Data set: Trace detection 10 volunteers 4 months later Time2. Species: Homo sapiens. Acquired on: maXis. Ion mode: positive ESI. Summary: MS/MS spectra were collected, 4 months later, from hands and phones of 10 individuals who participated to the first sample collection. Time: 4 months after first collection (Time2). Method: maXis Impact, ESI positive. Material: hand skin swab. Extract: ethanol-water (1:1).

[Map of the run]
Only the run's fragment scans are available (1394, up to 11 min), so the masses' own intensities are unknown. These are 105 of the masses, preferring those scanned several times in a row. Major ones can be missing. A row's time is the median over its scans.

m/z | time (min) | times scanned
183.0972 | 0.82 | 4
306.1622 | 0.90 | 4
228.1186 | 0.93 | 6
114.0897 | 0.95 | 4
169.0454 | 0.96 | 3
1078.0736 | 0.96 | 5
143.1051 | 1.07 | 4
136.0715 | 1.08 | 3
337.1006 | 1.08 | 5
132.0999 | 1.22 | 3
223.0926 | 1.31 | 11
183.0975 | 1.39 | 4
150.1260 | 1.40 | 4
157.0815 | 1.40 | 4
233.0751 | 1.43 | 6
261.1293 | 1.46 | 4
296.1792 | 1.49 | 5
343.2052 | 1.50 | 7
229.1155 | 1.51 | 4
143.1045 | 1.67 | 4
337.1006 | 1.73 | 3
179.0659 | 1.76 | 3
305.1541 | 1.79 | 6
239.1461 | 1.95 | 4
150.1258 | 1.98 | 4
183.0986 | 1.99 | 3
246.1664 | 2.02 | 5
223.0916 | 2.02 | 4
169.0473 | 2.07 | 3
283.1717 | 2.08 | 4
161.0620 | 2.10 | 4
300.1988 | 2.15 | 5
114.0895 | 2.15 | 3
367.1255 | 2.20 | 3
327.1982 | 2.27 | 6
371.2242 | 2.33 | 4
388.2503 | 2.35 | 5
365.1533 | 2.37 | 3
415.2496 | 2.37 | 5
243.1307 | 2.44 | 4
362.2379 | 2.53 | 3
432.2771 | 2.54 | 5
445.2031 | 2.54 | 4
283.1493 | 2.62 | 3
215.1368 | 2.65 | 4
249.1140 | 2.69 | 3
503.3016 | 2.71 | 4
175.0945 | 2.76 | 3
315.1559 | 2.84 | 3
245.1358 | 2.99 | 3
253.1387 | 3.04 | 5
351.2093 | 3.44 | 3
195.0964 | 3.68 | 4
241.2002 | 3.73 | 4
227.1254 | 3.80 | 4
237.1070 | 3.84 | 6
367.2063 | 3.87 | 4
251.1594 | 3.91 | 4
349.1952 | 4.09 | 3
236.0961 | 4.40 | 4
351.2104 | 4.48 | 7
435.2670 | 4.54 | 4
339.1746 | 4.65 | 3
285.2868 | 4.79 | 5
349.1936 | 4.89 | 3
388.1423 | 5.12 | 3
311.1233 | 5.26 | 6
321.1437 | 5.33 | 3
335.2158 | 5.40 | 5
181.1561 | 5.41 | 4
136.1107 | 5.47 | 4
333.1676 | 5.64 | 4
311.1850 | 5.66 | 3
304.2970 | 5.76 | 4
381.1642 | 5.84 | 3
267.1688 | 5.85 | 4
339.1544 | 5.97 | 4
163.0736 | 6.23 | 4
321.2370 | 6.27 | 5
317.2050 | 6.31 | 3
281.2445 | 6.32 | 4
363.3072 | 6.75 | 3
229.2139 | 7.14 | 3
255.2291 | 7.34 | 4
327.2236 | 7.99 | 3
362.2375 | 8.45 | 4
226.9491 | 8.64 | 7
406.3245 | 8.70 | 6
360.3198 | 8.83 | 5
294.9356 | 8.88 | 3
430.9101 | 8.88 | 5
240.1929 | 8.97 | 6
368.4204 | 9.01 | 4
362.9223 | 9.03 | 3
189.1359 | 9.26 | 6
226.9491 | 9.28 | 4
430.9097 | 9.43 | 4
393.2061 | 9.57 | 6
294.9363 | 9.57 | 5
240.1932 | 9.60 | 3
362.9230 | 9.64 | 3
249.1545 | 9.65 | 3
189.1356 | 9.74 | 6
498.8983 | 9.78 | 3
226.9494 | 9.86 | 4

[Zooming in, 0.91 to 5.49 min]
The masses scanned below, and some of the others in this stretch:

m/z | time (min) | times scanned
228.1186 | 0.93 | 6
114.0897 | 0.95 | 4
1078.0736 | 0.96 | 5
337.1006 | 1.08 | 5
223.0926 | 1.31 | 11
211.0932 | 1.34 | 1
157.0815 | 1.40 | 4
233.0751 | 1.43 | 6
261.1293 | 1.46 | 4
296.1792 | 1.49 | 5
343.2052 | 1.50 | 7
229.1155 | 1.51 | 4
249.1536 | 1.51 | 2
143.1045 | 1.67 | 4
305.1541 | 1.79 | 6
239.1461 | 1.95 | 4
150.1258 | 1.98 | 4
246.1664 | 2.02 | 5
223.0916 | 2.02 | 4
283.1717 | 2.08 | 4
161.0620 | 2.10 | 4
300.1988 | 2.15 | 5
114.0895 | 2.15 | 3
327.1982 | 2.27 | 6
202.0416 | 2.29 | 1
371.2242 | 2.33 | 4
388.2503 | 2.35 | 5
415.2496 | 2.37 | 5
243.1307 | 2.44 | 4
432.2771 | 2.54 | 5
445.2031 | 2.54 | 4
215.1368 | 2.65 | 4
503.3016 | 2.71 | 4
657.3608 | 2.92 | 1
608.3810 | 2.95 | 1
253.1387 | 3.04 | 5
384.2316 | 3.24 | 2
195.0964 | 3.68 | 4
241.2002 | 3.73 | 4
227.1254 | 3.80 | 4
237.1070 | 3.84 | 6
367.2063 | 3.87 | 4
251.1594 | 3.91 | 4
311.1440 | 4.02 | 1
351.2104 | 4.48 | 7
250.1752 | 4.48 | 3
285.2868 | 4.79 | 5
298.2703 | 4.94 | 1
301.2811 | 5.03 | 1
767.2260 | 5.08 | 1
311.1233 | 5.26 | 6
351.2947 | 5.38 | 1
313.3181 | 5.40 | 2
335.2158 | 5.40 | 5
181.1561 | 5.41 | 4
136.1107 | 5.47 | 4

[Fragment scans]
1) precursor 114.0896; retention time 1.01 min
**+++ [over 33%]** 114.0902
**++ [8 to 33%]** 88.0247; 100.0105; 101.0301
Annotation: The ion is C6H12NO+. A better scan would help confirm this.

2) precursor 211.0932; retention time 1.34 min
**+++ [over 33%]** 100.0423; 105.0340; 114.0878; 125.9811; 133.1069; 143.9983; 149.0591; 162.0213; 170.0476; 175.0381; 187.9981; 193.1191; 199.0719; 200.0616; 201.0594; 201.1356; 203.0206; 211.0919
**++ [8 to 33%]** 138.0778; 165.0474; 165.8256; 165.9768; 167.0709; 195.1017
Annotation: Tentative composition C9H16NaO4+. This ion alone may not settle the call. Some main peaks are unassigned, so the spectrum may be mixed.

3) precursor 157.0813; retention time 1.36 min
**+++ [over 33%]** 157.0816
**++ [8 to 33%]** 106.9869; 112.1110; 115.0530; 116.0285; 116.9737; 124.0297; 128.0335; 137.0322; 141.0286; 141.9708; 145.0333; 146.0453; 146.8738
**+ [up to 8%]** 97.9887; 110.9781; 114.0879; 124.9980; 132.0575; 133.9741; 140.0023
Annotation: Tentative composition C6H14NaO3+. This spectrum alone may not be enough to confirm it.

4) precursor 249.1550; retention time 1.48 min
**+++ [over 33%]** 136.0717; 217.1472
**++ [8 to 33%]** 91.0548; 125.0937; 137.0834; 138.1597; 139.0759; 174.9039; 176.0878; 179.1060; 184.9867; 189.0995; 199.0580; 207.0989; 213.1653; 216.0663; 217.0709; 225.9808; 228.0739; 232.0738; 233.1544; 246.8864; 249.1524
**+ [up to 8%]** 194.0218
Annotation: Tentative composition C12H22N2NaO2+. A better scan would help confirm this.

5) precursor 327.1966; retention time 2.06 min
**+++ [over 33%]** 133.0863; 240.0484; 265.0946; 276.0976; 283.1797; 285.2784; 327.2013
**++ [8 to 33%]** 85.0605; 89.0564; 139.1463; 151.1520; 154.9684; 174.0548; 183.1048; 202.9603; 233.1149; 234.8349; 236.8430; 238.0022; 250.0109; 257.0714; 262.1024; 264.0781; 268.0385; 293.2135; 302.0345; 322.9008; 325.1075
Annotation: Tentative composition C14H31O8+. A better scan would help confirm this. Some main peaks are unassigned, so the spectrum may be mixed.

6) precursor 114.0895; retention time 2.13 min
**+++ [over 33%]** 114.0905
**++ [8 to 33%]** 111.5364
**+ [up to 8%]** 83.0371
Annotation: Tentative composition C6H12NO+. A better scan would help confirm this.

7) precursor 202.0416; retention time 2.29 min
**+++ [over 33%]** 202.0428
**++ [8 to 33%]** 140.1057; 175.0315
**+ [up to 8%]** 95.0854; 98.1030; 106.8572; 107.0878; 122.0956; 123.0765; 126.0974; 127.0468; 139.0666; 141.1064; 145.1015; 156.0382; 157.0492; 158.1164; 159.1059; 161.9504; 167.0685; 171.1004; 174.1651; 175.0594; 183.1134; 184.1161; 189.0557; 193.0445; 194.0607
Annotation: Tentatively Thiabendazole, c1ccc2[nH]c(-c3cscn3)nc2c1 (C10H7N3S, [M+H]+).

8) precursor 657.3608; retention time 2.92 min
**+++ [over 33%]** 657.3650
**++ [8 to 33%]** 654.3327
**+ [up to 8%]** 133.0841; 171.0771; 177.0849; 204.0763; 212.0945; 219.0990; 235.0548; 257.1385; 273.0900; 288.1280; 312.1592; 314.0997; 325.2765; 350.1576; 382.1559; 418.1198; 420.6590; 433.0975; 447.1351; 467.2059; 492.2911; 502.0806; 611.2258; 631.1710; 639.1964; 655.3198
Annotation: Tentative composition C28H58NaO15+. This ion alone may not settle the call.

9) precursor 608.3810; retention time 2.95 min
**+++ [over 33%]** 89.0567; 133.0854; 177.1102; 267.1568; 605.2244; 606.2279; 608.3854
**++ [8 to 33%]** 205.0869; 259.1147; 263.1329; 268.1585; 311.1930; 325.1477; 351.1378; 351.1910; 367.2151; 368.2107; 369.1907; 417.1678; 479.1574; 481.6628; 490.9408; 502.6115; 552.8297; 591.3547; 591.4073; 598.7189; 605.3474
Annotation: Tentative composition C26H58NO14+. A better scan would help confirm this.

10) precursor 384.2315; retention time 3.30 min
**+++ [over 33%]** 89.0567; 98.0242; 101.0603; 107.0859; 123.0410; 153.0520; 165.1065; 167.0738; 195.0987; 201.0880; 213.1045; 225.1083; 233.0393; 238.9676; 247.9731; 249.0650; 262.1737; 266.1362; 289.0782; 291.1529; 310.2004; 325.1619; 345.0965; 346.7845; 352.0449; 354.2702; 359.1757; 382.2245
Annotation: The ion is C18H35NNaO6+. This ion alone may not settle the call.

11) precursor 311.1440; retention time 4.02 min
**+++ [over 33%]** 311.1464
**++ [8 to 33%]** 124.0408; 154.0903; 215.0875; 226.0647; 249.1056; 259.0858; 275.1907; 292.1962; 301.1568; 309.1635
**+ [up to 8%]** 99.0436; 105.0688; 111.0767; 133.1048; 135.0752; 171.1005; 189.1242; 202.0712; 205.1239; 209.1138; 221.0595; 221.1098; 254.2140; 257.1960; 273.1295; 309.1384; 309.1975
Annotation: The ion is C14H24NaO6+. This ion alone may not settle the call.

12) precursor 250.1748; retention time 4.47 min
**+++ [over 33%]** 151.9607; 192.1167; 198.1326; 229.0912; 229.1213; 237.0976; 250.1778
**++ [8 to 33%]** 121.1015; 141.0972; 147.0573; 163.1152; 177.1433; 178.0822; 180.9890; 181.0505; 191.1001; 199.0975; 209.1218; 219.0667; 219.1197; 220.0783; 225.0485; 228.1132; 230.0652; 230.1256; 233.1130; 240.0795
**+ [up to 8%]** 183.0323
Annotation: Tentative composition C13H25NNaO2+. This ion alone may not settle the call. Some main peaks are unassigned, so the spectrum may be mixed.

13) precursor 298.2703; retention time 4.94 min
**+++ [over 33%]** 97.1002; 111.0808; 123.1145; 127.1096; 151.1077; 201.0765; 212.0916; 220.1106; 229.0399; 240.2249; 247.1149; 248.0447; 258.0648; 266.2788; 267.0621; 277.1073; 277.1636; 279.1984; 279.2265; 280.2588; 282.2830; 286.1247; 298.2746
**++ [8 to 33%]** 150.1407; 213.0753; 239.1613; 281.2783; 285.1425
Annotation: Tentative composition C18H36NO2+. This ion alone may not settle the call. Some main peaks are unassigned, so the spectrum may be mixed.

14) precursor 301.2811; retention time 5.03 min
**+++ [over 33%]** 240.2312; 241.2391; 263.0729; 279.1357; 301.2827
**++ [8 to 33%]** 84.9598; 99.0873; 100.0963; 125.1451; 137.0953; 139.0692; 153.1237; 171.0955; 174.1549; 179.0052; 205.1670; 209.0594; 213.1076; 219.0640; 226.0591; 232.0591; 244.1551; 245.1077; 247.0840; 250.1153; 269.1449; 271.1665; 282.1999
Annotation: Tentative composition C17H37N2O2+. A better scan would help confirm this. Some main peaks are unassigned, so the spectrum may be mixed.

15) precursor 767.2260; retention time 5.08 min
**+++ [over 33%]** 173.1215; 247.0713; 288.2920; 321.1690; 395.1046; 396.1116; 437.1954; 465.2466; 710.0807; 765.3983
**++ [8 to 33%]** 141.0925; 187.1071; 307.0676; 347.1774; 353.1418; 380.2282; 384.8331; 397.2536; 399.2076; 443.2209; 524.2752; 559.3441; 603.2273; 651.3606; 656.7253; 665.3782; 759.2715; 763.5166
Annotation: Tentatively Tangeritin, COc1ccc(-c2cc(=O)c3c(OC)c(OC)c(OC)c(OC)c3o2)cc1 (C20H20O7, [2M+Na]+). This ion alone may not settle the call.

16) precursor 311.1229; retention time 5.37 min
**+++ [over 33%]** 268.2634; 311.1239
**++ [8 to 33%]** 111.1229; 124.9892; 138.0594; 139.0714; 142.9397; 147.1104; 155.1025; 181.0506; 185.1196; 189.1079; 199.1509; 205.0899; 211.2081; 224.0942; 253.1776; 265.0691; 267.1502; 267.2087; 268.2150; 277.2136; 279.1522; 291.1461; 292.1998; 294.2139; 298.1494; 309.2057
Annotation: Tentative composition C14H19N2O6+. This spectrum alone may not be enough to confirm it. Some main peaks are unassigned, so the spectrum may be mixed.

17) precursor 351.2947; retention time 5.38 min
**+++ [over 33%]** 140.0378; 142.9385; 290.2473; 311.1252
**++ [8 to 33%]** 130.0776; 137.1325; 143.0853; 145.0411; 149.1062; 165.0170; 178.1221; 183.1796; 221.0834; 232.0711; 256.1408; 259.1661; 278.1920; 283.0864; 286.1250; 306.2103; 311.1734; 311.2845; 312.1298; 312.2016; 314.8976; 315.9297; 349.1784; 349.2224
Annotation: Tentative composition C19H40N2NaO2+. This ion alone may not settle the call. Some main peaks are unassigned, so the spectrum may be mixed.

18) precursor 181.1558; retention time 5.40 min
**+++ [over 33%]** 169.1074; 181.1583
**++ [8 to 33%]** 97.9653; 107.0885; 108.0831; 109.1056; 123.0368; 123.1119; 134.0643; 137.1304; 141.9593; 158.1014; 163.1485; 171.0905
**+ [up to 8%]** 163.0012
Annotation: Tentative composition C12H21O+. A better scan would help confirm this. Some main peaks are unassigned, so the spectrum may be mixed.

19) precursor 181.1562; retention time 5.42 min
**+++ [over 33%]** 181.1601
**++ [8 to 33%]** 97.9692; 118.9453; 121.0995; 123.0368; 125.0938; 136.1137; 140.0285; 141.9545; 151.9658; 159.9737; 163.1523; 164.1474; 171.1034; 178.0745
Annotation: Tentative composition C12H21O+. A better scan would help confirm this. Some main peaks are unassigned, so the spectrum may be mixed.

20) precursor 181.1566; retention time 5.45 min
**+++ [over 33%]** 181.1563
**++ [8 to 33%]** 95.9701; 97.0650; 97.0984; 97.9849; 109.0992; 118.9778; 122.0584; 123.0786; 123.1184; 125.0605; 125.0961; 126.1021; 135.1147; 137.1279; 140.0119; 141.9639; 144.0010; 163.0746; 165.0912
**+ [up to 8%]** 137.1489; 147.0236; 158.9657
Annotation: Tentative composition C12H21O+. A better scan would help confirm this.

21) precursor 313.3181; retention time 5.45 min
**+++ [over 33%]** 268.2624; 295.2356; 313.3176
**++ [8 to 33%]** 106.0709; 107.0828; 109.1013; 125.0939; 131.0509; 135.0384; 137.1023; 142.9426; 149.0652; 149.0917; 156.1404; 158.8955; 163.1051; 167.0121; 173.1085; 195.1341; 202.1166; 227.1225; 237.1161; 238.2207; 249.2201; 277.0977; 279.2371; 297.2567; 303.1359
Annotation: Tentative composition C19H41N2O+. A better scan would help confirm this. Some main peaks are unassigned, so the spectrum may be mixed.

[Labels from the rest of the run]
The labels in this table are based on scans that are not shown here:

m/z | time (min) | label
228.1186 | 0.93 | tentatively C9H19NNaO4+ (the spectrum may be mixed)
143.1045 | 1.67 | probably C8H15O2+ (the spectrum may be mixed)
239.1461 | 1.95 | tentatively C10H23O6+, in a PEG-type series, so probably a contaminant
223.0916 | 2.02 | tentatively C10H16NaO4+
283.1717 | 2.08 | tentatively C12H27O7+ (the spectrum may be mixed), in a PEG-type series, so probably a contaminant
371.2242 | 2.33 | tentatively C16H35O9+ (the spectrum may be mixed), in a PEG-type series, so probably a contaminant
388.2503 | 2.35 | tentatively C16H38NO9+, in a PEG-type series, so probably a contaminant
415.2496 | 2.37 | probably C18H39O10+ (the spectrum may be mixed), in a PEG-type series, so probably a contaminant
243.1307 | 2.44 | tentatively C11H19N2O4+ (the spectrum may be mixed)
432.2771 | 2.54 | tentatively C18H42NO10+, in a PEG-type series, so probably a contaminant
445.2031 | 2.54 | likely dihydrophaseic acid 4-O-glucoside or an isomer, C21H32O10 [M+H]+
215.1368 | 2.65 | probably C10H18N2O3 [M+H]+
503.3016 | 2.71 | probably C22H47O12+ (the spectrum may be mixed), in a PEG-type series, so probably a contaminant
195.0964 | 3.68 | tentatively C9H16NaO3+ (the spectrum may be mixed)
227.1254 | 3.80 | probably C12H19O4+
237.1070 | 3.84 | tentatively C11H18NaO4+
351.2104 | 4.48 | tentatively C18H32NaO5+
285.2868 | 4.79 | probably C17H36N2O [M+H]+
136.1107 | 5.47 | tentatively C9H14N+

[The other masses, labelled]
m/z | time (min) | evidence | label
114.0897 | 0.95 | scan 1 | probably C6H12NO+
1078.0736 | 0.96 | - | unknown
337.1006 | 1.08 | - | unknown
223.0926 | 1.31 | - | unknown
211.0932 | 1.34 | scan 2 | tentatively C9H16NaO4+ (the spectrum may be mixed)
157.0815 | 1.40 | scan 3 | tentatively C6H14NaO3+
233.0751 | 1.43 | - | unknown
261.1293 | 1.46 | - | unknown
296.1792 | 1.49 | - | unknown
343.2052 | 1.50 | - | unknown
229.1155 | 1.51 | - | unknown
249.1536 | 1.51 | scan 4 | tentatively C12H22N2NaO2+
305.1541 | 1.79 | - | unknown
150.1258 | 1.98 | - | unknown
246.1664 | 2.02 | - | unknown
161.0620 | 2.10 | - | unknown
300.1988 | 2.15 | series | likely an ethoxylated polymer, in a series 44.026 Da apart in neutral mass
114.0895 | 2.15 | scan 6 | tentatively C6H12NO+
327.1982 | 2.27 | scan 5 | tentatively C14H31O8+ (the spectrum may be mixed), in a PEG-type series, so probably a contaminant
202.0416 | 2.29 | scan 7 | tentatively Thiabendazole, C10H7N3S [M+H]+
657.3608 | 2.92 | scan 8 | tentatively C28H58NaO15+
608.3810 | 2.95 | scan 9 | tentatively C26H58NO14+
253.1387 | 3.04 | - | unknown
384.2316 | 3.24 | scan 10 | probably C18H35NNaO6+
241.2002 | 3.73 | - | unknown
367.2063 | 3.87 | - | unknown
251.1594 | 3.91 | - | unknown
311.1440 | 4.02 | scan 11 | probably C14H24NaO6+
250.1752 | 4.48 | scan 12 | tentatively C13H25NNaO2+ (the spectrum may be mixed)
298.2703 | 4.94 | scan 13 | tentatively C18H36NO2+ (the spectrum may be mixed)
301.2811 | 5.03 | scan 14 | tentatively C17H37N2O2+ (the spectrum may be mixed)
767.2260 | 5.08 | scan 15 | tentatively Tangeritin, C20H20O7 [2M+Na]+
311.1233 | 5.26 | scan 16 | tentatively C14H19N2O6+ (the spectrum may be mixed)
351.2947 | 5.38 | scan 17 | tentatively C19H40N2NaO2+ (the spectrum may be mixed)
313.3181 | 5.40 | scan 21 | tentatively C19H41N2O+ (the spectrum may be mixed)
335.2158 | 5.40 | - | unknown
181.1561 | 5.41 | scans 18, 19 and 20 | tentatively C12H21O+ (the spectrum may be mixed)